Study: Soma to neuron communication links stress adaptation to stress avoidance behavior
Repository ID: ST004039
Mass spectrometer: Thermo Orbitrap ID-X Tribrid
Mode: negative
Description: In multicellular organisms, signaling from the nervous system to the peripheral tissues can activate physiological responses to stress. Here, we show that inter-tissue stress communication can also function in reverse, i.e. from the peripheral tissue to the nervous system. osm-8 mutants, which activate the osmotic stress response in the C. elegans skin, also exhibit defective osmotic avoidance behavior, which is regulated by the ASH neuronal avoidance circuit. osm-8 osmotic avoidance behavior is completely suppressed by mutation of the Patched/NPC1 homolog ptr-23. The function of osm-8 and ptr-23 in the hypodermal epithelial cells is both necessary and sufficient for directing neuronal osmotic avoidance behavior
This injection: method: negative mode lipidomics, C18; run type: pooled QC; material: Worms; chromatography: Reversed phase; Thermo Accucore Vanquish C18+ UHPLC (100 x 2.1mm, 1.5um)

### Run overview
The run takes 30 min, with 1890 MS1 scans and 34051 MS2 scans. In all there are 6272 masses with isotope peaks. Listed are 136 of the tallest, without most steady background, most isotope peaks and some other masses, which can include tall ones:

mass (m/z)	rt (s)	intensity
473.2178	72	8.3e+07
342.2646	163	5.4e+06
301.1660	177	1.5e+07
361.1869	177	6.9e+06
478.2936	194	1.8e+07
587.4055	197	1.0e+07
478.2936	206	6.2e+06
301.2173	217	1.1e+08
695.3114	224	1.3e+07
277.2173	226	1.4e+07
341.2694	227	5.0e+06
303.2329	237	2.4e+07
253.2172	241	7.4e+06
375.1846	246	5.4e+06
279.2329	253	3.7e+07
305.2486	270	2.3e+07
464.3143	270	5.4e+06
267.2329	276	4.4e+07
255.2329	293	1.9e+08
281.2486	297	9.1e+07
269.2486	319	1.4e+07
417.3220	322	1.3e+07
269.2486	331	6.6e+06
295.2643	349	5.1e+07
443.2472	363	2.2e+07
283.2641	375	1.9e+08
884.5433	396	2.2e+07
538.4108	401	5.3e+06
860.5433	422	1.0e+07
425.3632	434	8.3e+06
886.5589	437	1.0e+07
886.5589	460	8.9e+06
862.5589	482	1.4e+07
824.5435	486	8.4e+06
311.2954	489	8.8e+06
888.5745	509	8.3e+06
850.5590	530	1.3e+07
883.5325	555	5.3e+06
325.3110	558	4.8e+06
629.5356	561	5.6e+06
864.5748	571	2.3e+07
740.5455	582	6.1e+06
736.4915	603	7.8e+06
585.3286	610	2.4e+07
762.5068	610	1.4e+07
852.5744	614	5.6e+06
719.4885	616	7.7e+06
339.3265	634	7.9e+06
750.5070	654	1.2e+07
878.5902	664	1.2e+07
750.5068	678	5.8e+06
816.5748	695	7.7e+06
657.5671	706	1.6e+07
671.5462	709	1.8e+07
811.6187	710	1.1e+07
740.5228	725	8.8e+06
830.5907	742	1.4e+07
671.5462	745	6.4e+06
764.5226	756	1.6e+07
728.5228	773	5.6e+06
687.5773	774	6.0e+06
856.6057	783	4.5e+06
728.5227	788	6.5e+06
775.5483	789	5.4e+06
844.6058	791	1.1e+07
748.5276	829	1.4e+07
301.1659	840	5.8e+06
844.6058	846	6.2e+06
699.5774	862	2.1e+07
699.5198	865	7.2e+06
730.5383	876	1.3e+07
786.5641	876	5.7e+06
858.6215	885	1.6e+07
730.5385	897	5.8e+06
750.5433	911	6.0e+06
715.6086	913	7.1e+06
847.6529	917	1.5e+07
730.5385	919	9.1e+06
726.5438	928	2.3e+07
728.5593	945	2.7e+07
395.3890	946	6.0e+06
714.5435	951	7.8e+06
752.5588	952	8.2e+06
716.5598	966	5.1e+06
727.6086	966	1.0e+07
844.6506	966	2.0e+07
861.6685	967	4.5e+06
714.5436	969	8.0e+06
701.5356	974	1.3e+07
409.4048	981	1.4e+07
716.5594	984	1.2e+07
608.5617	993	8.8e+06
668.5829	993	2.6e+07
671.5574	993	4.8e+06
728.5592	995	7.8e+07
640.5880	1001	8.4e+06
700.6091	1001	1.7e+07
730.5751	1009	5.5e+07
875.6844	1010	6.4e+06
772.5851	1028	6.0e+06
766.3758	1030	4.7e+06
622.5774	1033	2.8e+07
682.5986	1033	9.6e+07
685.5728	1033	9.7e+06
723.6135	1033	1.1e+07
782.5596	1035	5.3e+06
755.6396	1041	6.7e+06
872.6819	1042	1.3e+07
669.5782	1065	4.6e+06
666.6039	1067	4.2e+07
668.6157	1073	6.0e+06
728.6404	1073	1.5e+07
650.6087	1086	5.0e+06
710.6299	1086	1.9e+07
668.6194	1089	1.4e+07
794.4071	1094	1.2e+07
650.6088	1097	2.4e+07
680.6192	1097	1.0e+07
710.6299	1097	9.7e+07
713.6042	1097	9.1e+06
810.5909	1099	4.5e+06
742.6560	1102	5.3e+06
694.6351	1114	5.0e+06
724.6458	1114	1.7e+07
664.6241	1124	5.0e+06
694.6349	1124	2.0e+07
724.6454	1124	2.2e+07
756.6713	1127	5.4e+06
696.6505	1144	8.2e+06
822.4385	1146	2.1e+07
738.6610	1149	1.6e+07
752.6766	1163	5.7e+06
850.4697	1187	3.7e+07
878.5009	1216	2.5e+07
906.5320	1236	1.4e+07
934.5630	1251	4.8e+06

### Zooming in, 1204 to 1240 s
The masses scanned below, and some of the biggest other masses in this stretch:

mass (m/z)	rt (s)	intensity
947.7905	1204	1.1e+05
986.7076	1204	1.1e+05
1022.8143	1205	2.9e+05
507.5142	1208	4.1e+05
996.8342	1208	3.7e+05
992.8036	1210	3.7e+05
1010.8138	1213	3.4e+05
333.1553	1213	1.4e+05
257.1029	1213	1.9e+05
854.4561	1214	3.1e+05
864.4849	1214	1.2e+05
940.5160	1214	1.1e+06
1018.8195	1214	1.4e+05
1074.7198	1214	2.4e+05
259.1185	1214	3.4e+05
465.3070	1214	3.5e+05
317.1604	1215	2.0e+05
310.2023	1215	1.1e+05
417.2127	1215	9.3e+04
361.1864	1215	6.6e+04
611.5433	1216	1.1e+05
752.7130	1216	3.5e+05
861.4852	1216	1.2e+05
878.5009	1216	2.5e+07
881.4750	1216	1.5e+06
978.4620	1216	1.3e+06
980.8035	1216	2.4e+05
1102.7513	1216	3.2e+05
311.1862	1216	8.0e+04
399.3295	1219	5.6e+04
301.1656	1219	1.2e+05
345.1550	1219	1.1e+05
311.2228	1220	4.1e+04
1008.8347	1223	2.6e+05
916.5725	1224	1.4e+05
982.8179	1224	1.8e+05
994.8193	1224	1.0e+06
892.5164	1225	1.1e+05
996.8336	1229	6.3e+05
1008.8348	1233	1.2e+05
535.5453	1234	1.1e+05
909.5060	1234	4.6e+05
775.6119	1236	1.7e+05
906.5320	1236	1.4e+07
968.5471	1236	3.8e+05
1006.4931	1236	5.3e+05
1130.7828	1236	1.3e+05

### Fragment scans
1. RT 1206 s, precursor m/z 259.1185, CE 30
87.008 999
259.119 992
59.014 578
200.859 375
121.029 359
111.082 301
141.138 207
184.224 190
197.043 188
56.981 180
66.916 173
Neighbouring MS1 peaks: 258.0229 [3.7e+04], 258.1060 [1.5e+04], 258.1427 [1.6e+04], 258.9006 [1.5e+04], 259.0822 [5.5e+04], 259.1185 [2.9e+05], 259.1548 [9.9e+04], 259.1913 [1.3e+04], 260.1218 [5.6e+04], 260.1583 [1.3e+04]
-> The ion is C12H19O6-. This scan alone may not settle the call. Confidence 0.94.
Annotated peaks: m/z 59.014 C2H3O2-; m/z 87.008 C3H3O3- (loss of C9H16O3); m/z 111.082 C7H11O- (loss of C5H8O5); m/z 121.029 C7H5O2-; m/z 259.119 C12H19O6- (precursor)

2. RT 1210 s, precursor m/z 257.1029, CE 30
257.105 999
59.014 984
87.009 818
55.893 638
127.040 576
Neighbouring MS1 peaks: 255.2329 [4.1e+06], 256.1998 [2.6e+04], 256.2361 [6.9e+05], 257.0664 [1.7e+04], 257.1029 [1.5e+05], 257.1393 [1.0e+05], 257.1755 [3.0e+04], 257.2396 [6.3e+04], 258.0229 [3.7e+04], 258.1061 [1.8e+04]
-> The ion is C12H17O6-. Confidence 0.97.
Annotated peaks: m/z 59.014 C2H3O2- (loss of C10H14O4); m/z 87.009 C3H3O3- (loss of C9H14O3); m/z 127.040 C6H7O3- (loss of C6H10O3); m/z 257.105 C12H17O6- (precursor)

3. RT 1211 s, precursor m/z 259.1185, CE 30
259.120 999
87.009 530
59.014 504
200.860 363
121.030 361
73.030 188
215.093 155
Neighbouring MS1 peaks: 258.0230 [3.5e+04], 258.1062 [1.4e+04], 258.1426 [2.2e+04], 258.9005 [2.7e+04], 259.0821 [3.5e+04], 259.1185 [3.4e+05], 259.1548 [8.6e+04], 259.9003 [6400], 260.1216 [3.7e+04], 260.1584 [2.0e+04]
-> The ion is C12H19O6-. Confidence 0.94.
Annotated peaks: m/z 59.014 C2H3O2-; m/z 73.030 C3H5O2- (loss of C9H14O4); m/z 87.009 C3H3O3- (loss of C9H16O3); m/z 121.030 C7H5O2-; m/z 215.093 C10H15O5- (loss of C2H4O); m/z 259.120 C12H19O6- (precursor)

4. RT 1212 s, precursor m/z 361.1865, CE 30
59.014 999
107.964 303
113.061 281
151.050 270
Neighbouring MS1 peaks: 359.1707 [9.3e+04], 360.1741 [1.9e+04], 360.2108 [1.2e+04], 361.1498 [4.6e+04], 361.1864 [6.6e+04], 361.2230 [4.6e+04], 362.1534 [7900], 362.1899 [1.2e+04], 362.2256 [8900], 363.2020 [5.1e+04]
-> The ion is C17H29O8-. Confidence 0.95.
Annotated peaks: m/z 59.014 C2H3O2-; m/z 113.061 C6H9O2-

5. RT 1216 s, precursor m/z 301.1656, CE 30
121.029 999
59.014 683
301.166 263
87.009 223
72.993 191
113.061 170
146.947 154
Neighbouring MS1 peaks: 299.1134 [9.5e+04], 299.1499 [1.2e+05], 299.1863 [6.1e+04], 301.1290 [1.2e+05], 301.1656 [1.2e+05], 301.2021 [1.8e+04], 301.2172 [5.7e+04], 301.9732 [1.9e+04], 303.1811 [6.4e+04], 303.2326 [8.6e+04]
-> The ion is C15H25O6-. Confidence 0.96.
Annotated peaks: m/z 59.014 C2H3O2-; m/z 72.993 C2HO3-; m/z 87.009 C3H3O3-; m/z 113.061 C6H9O2- (loss of C9H16O4); m/z 121.029 C7H5O2-; m/z 301.166 C15H25O6- (precursor)

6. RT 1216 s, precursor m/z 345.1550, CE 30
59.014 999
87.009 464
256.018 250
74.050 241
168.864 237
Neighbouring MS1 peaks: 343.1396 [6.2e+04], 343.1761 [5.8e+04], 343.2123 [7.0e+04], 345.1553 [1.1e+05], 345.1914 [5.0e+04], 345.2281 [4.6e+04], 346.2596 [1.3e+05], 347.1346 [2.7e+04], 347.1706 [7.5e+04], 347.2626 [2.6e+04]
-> The ion is C16H25O8-. Confidence 0.92.
Annotated peaks: m/z 59.014 C2H3O2-; m/z 87.009 C3H3O3-

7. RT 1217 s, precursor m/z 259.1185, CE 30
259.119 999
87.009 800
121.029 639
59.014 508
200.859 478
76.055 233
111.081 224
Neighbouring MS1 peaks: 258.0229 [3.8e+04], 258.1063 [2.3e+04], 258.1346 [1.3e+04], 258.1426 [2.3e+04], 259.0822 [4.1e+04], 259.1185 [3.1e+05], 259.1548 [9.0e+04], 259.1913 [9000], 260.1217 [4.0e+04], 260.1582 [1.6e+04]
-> The ion is C12H19O6-. Confidence 0.94.
Annotated peaks: m/z 59.014 C2H3O2-; m/z 87.009 C3H3O3- (loss of C9H16O3); m/z 111.081 C7H11O- (loss of C5H8O5); m/z 121.029 C7H5O2-; m/z 259.119 C12H19O6- (precursor)

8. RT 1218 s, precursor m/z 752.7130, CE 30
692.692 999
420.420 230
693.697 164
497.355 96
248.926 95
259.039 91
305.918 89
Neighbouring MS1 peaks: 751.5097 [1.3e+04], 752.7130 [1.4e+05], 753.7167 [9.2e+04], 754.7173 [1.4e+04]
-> Likely formula C45H91NO3 ([M+CH3COO]-, ion C47H94NO5-). Confidence 0.97.
Annotated peaks: m/z 420.420 C28H54NO-; m/z 692.692 C45H90NO3- (loss of C2H4O2)

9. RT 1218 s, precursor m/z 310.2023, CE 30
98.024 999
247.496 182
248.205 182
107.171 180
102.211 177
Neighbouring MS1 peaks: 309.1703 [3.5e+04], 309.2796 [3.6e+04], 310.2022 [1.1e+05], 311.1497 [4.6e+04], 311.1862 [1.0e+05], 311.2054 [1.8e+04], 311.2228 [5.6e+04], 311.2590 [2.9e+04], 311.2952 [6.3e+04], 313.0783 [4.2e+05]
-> Tentative composition C17H28NO4-. Confidence 0.68.
Annotated peaks: m/z 98.024 C4H4NO2-

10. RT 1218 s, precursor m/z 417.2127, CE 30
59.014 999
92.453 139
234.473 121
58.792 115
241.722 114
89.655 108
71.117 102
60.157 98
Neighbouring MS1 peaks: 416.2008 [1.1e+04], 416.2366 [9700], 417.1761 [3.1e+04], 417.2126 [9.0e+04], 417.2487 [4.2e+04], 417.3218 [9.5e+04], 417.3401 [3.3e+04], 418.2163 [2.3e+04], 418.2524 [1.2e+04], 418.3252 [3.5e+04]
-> The ion is C20H33O9-. This scan alone may not settle the call. Confidence 0.95. The spectrum may be mixed.
Annotated peaks: m/z 59.014 C2H3O2-

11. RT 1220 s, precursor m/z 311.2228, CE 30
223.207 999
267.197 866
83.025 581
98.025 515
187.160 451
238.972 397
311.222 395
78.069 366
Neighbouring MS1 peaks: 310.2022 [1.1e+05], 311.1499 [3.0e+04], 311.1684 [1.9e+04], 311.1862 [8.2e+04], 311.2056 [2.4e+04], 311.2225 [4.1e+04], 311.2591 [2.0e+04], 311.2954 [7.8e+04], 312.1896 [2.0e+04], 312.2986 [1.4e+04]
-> The ion is C18H31O4-. This scan alone may not settle the call. The spectrum may be mixed.

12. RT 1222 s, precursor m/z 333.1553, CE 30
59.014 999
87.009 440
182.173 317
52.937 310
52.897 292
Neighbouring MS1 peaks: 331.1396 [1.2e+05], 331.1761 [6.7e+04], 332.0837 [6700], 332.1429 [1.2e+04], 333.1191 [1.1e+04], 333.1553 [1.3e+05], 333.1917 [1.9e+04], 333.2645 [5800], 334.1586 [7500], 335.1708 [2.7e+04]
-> Tentative composition C15H25O8-. Confidence 0.79.
Annotated peaks: m/z 59.014 C2H3O2-; m/z 87.009 C3H3O3-

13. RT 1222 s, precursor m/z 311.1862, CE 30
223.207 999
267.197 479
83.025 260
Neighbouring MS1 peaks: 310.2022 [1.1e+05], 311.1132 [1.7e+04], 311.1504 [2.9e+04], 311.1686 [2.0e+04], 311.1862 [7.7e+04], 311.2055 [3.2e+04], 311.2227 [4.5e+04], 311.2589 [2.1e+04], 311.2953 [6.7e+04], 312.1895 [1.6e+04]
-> Tentative composition C17H27O5-. Confidence 0.61. The spectrum may be mixed.
Annotated peaks: m/z 223.207 C15H27O- (loss of C2O4); m/z 267.197 C16H27O3- (loss of CO2)

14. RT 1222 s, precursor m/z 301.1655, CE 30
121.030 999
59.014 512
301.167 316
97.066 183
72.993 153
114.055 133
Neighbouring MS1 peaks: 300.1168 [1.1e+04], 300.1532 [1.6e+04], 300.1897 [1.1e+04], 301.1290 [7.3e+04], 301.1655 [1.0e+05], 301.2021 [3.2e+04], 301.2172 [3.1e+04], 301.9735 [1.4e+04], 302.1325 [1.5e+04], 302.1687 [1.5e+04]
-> Tentative composition C15H25O6-. Confidence 0.76. The spectrum may be mixed.
Annotated peaks: m/z 59.014 C2H3O2-; m/z 72.993 C2HO3-; m/z 97.066 C6H9O-; m/z 121.030 C7H5O2-; m/z 301.167 C15H25O6- (precursor)

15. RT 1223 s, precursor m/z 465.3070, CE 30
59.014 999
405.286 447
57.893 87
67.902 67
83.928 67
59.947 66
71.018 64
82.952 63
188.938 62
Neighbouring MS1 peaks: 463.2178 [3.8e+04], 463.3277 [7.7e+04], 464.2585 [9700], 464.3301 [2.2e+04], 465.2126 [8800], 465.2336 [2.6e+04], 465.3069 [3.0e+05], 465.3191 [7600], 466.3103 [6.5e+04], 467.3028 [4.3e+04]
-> Mass differences fit C2H4O2 to 405.286. Tentative formulas, best first: C23H45O9-, score 0.62. If right, neutral C23H46O9, [M-H]-. Under C23H45O9-: assigned ions: 405.286 C21H41O7-, 59.014 C2H3O2-.

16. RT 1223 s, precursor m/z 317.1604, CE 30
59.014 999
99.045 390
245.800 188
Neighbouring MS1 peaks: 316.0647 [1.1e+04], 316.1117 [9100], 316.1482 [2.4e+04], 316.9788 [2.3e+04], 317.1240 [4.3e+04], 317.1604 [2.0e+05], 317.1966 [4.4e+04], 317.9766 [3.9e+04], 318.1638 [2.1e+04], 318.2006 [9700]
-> Tentative composition C15H25O7-. Confidence 0.64.
Annotated peaks: m/z 59.014 C2H3O2-; m/z 99.045 C5H7O2-

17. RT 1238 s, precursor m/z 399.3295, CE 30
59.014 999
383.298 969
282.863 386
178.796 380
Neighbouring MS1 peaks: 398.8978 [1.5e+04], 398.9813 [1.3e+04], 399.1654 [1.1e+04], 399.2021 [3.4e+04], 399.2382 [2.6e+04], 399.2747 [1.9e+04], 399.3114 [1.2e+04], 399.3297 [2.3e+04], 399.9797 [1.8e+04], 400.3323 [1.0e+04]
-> Tentative composition C24H47O2S-. This scan alone may not settle the call. The spectrum may be mixed.

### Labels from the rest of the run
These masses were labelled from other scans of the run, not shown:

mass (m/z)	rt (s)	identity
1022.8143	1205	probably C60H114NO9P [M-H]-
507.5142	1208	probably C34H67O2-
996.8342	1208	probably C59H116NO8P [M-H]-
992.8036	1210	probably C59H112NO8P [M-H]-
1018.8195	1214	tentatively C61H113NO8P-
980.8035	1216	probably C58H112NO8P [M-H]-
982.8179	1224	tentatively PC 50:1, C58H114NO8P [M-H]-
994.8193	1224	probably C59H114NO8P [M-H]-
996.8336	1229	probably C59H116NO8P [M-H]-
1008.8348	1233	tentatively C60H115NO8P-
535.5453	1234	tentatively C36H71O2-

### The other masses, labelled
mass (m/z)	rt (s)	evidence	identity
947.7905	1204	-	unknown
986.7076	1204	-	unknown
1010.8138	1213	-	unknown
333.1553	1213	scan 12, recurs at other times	tentatively C15H25O8- (perhaps background, or a peak's tail)
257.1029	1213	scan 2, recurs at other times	C12H17O6- (perhaps background, or a peak's tail)
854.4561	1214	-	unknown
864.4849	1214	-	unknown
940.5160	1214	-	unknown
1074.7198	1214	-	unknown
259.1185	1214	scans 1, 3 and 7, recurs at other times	probably C12H19O6- (perhaps background, or a peak's tail)
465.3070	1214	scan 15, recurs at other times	unknown (perhaps background, or a peak's tail)
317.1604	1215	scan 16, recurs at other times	tentatively C15H25O7- (perhaps background, or a peak's tail)
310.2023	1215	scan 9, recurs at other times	tentatively C17H28NO4- (perhaps background, or a peak's tail)
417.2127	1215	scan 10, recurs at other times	probably C20H33O9- (the spectrum may be mixed) (perhaps background, or a peak's tail)
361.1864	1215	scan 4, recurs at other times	C17H29O8- (perhaps background, or a peak's tail)
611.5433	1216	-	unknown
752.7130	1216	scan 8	probably C45H91NO3 [M+CH3COO]-
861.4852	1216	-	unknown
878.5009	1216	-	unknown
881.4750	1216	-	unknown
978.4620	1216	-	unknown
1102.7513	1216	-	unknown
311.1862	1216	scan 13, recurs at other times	tentatively C17H27O5- (the spectrum may be mixed) (perhaps background, or a peak's tail)
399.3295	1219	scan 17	tentatively C24H47O2S- (the spectrum may be mixed)
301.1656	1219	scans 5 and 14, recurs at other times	C15H25O6- (perhaps background, or a peak's tail)
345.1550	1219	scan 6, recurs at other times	C16H25O8- (perhaps background, or a peak's tail)
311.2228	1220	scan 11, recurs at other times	probably C18H31O4- (the spectrum may be mixed) (perhaps background, or a peak's tail)
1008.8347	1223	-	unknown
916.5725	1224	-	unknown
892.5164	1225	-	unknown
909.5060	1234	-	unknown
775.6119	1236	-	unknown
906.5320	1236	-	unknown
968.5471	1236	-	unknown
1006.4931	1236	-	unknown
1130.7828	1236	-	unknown